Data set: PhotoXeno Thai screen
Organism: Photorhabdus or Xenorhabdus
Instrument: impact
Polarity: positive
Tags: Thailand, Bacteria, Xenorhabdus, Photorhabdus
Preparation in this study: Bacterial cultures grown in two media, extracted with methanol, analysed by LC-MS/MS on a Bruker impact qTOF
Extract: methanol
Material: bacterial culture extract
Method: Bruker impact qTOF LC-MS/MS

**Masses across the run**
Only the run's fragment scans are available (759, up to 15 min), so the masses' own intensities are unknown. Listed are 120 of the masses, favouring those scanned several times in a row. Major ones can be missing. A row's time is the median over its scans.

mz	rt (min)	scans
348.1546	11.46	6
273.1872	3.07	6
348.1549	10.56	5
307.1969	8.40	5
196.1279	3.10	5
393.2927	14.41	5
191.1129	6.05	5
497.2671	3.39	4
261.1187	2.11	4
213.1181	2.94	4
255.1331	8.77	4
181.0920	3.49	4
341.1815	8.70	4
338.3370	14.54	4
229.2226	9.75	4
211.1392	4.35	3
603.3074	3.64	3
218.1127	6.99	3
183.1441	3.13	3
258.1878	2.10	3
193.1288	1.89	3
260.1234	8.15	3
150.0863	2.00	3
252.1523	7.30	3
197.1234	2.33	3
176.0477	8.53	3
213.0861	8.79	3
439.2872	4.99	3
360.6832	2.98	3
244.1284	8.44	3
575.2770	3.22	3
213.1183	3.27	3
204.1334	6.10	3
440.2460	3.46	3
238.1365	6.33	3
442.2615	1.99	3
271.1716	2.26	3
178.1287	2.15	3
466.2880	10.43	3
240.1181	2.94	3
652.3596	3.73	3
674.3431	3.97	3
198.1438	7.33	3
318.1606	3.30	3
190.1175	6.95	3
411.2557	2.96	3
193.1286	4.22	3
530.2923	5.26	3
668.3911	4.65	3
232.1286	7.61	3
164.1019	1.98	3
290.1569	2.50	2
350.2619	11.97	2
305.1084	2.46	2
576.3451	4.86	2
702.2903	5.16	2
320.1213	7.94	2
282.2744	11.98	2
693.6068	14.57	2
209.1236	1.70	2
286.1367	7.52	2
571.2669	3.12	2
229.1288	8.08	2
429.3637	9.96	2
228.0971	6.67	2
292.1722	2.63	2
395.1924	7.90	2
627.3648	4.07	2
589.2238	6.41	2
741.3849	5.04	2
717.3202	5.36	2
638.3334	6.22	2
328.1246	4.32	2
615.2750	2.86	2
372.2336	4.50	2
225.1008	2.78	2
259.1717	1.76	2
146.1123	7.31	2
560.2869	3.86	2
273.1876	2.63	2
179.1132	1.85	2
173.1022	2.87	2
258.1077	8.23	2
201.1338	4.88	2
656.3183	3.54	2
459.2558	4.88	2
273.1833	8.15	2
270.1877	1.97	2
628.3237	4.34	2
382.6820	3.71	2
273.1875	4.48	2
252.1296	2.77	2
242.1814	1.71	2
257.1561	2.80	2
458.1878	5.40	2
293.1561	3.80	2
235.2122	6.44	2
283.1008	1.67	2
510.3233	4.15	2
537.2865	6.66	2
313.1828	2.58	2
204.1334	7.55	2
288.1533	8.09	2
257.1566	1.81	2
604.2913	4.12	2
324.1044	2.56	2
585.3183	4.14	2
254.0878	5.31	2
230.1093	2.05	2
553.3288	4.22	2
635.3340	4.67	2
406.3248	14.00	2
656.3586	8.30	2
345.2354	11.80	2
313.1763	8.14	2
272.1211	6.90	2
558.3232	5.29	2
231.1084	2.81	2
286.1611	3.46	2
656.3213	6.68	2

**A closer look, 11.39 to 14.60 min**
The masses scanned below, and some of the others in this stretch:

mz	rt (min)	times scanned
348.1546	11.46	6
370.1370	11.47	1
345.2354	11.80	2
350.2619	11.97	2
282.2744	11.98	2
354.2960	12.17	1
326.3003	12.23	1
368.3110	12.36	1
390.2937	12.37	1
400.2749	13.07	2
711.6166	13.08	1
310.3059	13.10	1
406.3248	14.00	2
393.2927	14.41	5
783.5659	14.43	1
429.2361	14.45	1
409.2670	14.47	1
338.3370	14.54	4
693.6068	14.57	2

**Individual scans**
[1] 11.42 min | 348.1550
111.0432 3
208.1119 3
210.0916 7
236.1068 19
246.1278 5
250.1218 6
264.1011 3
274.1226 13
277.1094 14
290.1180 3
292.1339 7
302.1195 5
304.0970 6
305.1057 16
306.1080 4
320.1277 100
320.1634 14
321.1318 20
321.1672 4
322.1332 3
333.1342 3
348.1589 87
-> Likely iron adduct ion: FeC15H32O5+.

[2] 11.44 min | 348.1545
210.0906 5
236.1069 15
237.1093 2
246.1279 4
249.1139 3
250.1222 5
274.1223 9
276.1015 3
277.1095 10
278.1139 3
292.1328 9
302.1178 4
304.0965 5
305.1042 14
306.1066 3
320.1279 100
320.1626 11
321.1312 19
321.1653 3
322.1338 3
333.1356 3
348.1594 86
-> Likely iron adduct ion: FeC15H32O5+.

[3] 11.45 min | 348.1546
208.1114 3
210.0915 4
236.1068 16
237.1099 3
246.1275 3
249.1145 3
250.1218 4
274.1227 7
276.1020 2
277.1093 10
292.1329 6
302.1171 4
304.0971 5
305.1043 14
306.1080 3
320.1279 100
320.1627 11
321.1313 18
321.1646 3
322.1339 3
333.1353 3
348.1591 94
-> Likely iron adduct ion: FeC15H32O5+.

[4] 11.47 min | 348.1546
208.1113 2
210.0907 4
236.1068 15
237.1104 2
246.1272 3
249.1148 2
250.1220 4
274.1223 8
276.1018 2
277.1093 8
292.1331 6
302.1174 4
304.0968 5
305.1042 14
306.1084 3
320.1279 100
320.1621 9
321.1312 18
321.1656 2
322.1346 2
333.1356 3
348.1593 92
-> Likely iron adduct ion: FeC15H32O5+.

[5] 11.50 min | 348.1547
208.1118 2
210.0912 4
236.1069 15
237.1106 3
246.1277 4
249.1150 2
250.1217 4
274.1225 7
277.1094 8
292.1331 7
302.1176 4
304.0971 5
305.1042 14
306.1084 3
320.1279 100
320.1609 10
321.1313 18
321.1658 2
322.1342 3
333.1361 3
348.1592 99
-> Likely iron adduct ion: FeC15H32O5+.

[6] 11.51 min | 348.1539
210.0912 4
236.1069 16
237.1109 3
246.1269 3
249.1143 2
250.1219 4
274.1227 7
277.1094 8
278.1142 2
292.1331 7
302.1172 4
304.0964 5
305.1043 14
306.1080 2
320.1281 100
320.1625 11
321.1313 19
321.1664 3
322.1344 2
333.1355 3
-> Likely iron adduct ion: FeC15H32O5+.

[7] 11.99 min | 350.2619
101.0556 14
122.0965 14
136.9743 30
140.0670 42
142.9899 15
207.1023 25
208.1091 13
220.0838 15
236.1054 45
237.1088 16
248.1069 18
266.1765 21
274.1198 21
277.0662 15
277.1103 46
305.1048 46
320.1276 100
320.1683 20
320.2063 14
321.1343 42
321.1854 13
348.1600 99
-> By mass alone: 122.0965 C8H12N+. Formula: undetermined. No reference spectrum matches.

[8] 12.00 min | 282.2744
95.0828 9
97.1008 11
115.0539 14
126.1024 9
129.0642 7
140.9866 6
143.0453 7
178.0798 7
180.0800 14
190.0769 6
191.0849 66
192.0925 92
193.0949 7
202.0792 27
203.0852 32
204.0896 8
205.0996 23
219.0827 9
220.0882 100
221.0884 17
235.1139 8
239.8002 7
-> Formula: undetermined. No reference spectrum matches.

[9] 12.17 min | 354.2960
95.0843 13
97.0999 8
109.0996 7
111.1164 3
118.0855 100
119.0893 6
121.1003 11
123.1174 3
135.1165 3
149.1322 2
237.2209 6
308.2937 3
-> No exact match. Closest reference: FA 18:1 amide of valine ([M+H]+ 382.3316), shifted by -28.0313 (-C2H4). Likely C21H39NO3, observed as [M+H]+. Most simply C2H4 fewer (chain two carbons shorter), position undetermined. The scaffold is a hypothesis.
Peak assignments: 308.2937: C20H38NO+ loss of CH2O2; 237.2209: C16H29O+; 149.1322: C11H17+; 135.1165: C10H15+; 123.1174: C9H15+; 121.1003: C9H13+; 118.0855: C5H12NO2+; 111.1164: C8H15+; 109.0996: C8H13+; 97.0999: C7H13+; 95.0843: C7H11+

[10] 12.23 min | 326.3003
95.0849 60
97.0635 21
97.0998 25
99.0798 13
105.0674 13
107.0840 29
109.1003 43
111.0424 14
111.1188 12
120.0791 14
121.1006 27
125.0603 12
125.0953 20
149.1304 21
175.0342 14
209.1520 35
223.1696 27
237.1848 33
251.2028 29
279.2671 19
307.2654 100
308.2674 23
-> Tentative composition C20H40NO2+. This scan alone may not settle the call.
Peak assignments: 279.2671: C19H35O+ loss of CH5NO; 149.1304: C11H17+; 125.0953: C8H13O+; 125.0603: C7H9O2+; 121.1006: C9H13+; 111.0424: C6H7O2+; 109.1003: C8H13+; 107.0840: C8H11+; 105.0674: C8H9+; 99.0798: C6H11O+; 97.0998: C7H13+; 97.0635: C6H9O+; 95.0849: C7H11+

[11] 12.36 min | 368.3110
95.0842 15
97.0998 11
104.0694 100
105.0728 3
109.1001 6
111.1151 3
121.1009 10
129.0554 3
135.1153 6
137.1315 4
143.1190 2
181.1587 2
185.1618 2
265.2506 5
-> Tentative composition C22H42NO3+. Likely class: Carboxylic acids and derivatives.
Peak assignments: 265.2506: C18H33O+; 135.1153: C10H15+; 121.1009: C9H13+; 109.1001: C8H13+; 104.0694: C4H10NO2+; 97.0998: C7H13+; 95.0842: C7H11+

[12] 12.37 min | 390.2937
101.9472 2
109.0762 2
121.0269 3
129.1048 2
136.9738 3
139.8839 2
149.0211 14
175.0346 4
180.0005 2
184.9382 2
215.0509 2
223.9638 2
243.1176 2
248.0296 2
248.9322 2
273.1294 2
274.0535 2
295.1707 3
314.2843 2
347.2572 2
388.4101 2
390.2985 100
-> By mass alone: 109.0762 C6H9N2+. Formula: undetermined. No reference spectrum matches.

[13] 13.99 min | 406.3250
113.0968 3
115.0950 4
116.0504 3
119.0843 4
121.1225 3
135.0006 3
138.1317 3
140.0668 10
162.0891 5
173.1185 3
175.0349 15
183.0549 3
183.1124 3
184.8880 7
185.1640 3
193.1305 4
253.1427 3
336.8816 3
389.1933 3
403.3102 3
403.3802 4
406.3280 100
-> Formula: undetermined. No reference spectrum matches.

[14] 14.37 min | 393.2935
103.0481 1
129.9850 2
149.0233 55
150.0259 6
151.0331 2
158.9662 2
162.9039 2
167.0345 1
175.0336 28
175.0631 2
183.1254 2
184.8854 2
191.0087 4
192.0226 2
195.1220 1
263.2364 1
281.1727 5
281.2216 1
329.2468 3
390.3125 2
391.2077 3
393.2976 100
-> Tentative composition C22H42NaO4+. This scan alone may not settle the call.

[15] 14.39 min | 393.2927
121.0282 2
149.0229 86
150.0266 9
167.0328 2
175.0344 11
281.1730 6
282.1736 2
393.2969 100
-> C22H42NaO4+; most likely C22H42O4 as [M+Na]+. No structure assigned.

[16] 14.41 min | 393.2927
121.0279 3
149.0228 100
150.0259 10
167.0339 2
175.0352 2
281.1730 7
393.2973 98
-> C22H42NaO4+; most likely C22H42O4 as [M+Na]+. No structure assigned.

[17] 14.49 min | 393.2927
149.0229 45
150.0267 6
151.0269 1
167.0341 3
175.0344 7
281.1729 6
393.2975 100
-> C22H42NaO4+; most likely C22H42O4 as [M+Na]+. No structure assigned.

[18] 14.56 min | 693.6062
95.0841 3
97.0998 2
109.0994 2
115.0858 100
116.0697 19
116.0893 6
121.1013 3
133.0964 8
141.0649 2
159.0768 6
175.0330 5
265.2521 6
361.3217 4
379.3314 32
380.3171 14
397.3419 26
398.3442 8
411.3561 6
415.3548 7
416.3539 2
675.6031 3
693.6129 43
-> By mass alone: 116.0697 C5H10NO2+, 115.0858 C5H11N2O+. Formula: undetermined. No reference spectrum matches.

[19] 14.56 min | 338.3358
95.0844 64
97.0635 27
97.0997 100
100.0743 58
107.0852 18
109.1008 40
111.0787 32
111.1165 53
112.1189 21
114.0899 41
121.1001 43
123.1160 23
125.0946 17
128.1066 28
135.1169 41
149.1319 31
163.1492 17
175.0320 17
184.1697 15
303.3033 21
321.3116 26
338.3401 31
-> C22H44NO+; most likely C22H43NO as [M+H]+. No structure assigned. Likely class: Fatty Acyls.
Peak assignments: 338.3401: C22H44NO+ precursor; 321.3116: C22H41O+ loss of NH3; 303.3033: C22H39+ loss of H2O + NH3; 184.1697: C11H22NO+; 149.1319: C11H17+; 135.1169: C10H15+; 128.1066: C7H14NO+; 125.0946: C8H13O+; 123.1160: C9H15+; 121.1001: C9H13+; 114.0899: C6H12NO+; 111.1165: C8H15+; 111.0787: C7H11O+; 109.1008: C8H13+; 107.0852: C8H11+; 100.0743: C5H10NO+; 97.0997: C7H13+; 97.0635: C6H9O+; 95.0844: C7H11+

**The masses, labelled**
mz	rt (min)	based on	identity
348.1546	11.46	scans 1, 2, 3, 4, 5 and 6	probably an iron adduct ion
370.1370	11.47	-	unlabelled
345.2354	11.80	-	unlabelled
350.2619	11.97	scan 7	unlabelled
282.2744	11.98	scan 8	unlabelled
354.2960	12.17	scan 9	probably C21H39NO3 [M+H]+
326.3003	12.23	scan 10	tentatively C20H40NO2+
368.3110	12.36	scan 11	tentatively C22H42NO3+
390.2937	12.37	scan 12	unlabelled
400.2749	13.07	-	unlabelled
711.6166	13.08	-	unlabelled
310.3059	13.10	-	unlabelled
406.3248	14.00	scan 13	unlabelled
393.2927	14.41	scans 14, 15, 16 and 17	probably C22H42O4 [M+Na]+
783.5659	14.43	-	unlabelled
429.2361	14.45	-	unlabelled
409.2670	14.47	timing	probably [M+K]+ of the molecule that gives 393.2927 (C22H42O4)
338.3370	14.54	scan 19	probably C22H43NO [M+H]+
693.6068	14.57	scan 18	unlabelled

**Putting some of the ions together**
- At 14.41 min, 2 masses probably come from one molecule, C22H42O4: 393.2927 [M+Na]+ and 409.2670 [M+K]+.